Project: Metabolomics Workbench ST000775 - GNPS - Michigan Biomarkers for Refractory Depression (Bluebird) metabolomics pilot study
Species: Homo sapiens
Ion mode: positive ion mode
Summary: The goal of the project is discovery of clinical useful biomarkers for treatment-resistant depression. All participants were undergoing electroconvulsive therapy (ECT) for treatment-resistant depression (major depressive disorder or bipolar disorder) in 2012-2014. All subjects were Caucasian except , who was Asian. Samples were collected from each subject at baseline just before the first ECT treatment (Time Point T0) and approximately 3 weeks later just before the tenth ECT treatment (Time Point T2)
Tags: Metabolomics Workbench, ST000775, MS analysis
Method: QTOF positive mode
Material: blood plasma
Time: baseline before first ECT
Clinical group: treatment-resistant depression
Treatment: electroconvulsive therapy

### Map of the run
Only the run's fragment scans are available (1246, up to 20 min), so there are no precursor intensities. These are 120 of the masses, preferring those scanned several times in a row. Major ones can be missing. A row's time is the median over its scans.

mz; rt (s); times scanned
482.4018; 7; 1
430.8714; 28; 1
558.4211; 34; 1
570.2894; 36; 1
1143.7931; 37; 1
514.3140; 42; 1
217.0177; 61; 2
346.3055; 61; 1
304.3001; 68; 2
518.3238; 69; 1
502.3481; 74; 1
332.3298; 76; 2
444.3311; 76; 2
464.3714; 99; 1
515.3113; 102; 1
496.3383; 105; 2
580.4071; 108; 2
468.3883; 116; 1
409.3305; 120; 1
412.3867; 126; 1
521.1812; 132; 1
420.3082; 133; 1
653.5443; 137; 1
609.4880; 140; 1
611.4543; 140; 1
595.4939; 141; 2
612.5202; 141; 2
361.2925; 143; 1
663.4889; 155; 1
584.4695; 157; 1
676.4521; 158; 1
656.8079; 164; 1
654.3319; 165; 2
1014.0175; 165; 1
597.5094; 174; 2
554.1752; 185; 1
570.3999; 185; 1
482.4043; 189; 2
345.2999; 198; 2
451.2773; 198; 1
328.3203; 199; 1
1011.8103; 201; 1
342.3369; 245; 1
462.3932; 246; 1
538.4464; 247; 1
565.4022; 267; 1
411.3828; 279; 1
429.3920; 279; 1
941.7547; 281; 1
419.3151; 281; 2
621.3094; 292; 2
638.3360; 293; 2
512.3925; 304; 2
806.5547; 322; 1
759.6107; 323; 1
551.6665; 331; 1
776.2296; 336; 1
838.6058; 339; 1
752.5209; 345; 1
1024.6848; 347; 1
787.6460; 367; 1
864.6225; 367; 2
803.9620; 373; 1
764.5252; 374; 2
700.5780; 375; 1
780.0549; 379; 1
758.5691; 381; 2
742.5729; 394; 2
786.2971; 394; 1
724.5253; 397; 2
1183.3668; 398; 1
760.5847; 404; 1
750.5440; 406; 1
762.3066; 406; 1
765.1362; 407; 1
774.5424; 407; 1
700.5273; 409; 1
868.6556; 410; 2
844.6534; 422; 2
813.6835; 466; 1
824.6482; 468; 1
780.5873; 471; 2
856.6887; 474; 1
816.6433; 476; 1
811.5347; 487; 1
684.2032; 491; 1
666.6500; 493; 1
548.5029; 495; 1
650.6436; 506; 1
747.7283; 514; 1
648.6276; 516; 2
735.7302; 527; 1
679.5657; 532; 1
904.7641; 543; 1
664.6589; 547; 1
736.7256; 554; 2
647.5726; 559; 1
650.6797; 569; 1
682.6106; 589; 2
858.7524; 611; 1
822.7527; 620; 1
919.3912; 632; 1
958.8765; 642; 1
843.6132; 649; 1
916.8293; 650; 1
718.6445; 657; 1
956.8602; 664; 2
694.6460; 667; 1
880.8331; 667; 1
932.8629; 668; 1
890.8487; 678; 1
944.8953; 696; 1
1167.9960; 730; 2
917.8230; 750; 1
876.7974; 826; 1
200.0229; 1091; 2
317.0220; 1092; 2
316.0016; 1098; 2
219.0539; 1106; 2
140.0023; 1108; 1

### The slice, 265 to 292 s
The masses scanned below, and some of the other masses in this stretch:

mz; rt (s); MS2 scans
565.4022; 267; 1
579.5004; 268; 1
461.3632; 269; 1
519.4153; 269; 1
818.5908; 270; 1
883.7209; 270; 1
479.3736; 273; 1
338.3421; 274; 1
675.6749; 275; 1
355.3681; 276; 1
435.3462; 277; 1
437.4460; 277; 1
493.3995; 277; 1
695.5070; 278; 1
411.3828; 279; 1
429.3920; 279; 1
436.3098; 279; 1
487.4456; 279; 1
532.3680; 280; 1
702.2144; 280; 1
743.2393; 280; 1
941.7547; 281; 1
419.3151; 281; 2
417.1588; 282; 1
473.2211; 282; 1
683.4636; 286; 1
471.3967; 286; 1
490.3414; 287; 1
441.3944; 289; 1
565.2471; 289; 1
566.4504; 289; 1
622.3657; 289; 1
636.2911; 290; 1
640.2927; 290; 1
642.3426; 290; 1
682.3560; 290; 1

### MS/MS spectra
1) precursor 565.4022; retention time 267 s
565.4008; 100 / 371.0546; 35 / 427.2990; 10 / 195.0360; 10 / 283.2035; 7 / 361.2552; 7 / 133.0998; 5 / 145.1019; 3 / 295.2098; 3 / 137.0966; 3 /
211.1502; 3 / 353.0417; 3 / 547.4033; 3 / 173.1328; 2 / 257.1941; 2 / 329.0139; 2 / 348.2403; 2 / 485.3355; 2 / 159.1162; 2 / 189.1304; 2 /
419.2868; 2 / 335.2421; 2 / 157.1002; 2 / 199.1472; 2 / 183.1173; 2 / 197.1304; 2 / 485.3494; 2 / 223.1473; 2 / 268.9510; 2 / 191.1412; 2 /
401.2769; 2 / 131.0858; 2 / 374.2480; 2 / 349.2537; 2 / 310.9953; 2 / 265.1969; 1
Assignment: By mass alone: 173.1328 C13H17+, 145.1019 C11H13+. No formula scored well. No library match.

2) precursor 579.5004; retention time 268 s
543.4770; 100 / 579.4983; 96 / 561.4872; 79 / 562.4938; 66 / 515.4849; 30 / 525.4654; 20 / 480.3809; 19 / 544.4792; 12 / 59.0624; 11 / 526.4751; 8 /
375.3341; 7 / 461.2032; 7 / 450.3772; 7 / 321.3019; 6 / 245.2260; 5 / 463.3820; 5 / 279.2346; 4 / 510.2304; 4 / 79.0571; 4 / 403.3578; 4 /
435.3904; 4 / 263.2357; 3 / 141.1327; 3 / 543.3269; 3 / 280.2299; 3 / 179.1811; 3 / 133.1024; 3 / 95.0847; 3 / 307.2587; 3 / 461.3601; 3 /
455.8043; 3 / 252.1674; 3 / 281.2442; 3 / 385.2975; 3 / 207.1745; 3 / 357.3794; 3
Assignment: Losses from the precursor: CH2O2 + H2O to 515.4849. C36H67O5+; most likely C36H66O5 as [M+H]+. No structure assigned. Confidence 0.79.

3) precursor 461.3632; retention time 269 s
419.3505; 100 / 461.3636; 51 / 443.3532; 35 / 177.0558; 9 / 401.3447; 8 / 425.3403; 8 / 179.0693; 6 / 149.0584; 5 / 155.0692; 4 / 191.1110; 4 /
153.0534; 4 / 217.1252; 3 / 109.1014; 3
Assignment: Losses from the precursor: H2O to 443.3532. C29H49O4+; most likely C29H48O4 as [M+H]+. No structure assigned. Confidence 0.83.
Structure candidates for C29H48O4 [M+H]+, most likely first: Cc1c(O)c(C)c(C(=O)O)c2c1CCC(C)(CCCC(C)CCCC(C)CCCC(C)C)O2: 0.06; Cc1c(C)c2c(c(C(=O)O)c1O)CCC(C)(CCCC(C)CCCC(C)CCCC(C)C)O2: 0.05; other: 0.89

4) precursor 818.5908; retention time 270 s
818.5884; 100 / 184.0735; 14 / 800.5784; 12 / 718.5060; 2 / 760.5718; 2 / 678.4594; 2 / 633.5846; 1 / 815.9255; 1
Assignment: C44H85NO10P+; most likely C44H84NO10P as [M+H]+. No structure assigned. Confidence 0.79. Likely class: Glycerophospholipids.

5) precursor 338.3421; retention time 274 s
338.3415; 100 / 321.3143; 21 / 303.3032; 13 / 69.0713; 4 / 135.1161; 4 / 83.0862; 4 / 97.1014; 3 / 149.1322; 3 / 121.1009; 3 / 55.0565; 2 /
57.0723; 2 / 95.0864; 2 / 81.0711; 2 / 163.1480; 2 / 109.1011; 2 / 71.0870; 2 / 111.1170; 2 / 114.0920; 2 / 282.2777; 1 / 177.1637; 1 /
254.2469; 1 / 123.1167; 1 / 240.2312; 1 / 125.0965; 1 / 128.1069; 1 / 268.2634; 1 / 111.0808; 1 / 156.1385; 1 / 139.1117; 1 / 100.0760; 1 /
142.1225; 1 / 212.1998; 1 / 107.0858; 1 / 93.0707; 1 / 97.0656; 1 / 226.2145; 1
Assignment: FA 22:1 amide, C22H43NO, [M+H]+ (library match). Belongs to fatty acid amide.

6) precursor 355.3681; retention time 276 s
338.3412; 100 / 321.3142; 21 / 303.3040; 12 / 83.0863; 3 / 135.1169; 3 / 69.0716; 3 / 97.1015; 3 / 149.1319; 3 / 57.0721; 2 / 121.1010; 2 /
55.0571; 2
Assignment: Comes out with scan 5, and the two masses fit one molecule, C22H43NO, as [M+H]+ there and [M+NH4]+ here. The ion is then C22H47N2O+.

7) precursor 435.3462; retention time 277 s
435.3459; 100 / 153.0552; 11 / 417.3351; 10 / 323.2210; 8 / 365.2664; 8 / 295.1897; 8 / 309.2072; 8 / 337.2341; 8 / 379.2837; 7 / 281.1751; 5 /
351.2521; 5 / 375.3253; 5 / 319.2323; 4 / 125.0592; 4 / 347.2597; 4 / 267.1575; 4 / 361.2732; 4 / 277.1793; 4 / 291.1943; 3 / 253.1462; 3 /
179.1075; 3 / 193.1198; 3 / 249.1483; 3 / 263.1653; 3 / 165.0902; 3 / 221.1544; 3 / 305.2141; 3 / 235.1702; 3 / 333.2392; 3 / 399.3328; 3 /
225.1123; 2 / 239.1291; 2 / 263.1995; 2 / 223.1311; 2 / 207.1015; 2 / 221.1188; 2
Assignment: Losses from the precursor: C4H8 to 379.2837, C2H4O2 to 375.3253. Tentative composition C27H47O4+. Confidence 0.78.

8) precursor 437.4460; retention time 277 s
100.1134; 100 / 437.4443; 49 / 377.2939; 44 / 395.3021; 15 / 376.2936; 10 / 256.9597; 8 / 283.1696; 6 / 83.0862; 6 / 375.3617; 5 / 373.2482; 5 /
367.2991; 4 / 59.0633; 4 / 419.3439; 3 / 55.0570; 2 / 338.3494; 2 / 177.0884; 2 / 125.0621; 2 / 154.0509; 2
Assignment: By mass alone: 100.1134 C6H14N+, 83.0862 C6H11+. No formula scored well. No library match.

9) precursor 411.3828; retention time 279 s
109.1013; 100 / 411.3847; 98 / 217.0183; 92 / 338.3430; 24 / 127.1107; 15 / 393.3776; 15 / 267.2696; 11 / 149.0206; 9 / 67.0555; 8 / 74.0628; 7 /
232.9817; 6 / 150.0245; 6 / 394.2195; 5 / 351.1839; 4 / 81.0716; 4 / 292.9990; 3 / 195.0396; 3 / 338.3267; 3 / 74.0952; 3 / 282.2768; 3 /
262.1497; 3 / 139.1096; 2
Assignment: Ion formula C26H51O3+; adduct and structure open. Another ion of the same compound would help confirm this.

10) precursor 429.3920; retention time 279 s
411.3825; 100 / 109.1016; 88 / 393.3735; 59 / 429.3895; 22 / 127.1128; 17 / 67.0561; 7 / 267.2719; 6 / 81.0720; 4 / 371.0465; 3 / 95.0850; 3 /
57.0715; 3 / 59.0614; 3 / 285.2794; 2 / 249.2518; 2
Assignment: C26H53O4+; most likely C26H52O4 as [M+H]+. No structure assigned. Confidence 1.00. Likely class: Fatty Acyls.

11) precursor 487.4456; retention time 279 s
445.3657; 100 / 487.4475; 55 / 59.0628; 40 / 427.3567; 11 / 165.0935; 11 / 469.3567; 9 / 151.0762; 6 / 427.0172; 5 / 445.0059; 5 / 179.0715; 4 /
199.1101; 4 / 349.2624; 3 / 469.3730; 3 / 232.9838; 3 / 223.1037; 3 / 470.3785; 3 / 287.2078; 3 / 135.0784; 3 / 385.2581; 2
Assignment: Tentative composition C28H59N2O4+. A better scan would help confirm this.

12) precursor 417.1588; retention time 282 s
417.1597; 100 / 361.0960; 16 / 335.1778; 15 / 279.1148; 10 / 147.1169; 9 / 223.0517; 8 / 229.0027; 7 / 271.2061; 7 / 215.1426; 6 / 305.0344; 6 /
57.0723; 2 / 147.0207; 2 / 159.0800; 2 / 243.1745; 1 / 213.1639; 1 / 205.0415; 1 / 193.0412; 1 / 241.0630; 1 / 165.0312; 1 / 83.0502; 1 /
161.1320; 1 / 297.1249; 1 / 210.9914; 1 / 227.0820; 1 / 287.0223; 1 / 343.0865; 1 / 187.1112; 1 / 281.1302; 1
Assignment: Losses from the precursor: C4H8 to 361.0960. Likely CC(C)(C)c1ccc(OP2OCC3(COP(O)OC3)CO2)c(C(C)(C)C)c1 (C19H30O6P2, [M+H]+). Confidence 0.79. Likely class: Benzene and substituted derivatives.
Structure candidates for C19H30O6P2 [M+H]+, most likely first: CC(C)(C)c1ccc(OP2OCC3(COP(O)OC3)CO2)c(C(C)(C)C)c1: 0.79; other: 0.21

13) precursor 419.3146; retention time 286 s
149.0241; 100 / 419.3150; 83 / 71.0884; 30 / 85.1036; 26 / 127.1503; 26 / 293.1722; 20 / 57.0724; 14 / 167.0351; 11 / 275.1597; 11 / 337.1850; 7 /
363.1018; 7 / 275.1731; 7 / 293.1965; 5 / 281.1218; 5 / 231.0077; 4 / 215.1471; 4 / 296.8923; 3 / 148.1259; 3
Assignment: Ion formula C26H43O4+; adduct and structure open. A better scan would help confirm this.

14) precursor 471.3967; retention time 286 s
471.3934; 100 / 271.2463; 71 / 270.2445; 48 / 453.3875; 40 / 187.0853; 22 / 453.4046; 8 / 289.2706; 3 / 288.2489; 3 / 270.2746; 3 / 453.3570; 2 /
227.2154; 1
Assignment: Losses from the precursor: H2O to 453.3875. Tentative formulas, best first: C27H55N2O2S+ 0.10. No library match.

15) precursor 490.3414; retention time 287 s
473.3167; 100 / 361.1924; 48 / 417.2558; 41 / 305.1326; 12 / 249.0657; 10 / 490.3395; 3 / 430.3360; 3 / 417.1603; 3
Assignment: Losses from the precursor: NH3 to 473.3167. Tentative composition C29H49NO3P+. Confidence 0.78. Likely class: Benzene and substituted derivatives.

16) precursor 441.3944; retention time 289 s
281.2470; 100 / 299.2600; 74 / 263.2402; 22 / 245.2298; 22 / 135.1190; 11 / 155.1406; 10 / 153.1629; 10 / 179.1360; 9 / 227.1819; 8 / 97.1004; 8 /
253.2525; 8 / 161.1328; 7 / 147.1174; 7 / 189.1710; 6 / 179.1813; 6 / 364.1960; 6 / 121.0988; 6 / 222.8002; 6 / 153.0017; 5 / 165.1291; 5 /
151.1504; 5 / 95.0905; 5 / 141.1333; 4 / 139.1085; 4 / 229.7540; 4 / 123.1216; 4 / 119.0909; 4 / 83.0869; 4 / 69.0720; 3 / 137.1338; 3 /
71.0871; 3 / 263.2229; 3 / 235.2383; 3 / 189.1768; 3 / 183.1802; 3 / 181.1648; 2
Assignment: Tentative composition C27H53O4+. Confidence 0.52.
Structure candidates for C27H52O4 [M+H]+, most likely first: CC(C)CCCOC(C)(C)OCCCC(=O)CCCCCCCCCCC(=O)C(C)C: 0.06; 7-tetradecanoyloxytridecanoic acid, CCCCCCCCCCCCCC(=O)OC(CCCCCC)CCCCCC(=O)O: 0.05; other: 0.89

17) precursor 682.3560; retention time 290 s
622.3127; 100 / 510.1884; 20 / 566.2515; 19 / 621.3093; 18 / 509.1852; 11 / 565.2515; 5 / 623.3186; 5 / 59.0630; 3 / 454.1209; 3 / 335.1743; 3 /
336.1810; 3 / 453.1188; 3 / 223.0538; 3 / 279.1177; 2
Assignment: Tentative formulas, best first: C38H52NO10+ 0.18. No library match.

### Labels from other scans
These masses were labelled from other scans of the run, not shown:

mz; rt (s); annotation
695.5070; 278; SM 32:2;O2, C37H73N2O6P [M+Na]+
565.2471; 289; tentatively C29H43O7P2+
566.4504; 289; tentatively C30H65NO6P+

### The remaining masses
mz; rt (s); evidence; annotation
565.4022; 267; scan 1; no label
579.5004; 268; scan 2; probably C36H66O5 [M+H]+
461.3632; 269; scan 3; probably C29H48O4 [M+H]+
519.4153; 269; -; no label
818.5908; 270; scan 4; probably C44H84NO10P [M+H]+
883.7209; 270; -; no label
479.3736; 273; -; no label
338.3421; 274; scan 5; putatively FA 22:1 amide, C22H43NO [M+H]+, usually a lab contaminant
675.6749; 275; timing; probably [2M+H]+ of the molecule that gives 338.3421 (putatively FA 22:1 amide), usually a lab contaminant
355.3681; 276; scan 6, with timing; probably [M+NH4]+ of the molecule that gives 338.3421 (putatively FA 22:1 amide), usually a lab contaminant
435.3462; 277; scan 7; tentatively C27H47O4+
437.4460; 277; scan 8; no label
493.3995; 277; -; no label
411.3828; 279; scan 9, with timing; probably [M+H-H2O]+ of the molecule that gives 429.3920 (C26H52O4)
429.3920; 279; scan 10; probably C26H52O4 [M+H]+
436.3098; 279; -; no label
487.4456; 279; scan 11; tentatively C28H59N2O4+
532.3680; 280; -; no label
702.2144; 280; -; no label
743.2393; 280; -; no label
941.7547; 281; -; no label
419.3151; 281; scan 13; probably C26H43O4+
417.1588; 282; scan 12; likely CC(C)(C)c1ccc(OP2OCC3(COP(O)OC3)CO2)c(C(C)(C)C)c1, C19H30O6P2 [M+H]+, usually a lab contaminant
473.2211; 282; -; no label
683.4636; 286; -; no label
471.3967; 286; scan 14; no label
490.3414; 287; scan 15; tentatively C29H49NO3P+
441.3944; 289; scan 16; tentatively C27H53O4+
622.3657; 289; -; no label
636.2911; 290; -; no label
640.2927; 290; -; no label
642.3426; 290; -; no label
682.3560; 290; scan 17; no label

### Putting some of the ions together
- At 274 s, 3 masses probably come from one molecule, putatively FA 22:1 amide (C22H43NO), usually a lab contaminant: 338.3421 [M+H]+, 355.3681 [M+NH4]+ and 675.6749 [2M+H]+.
- At 279 s, 2 masses probably come from one molecule, C26H52O4: 429.3920 [M+H]+ and 411.3828 [M+H-H2O]+.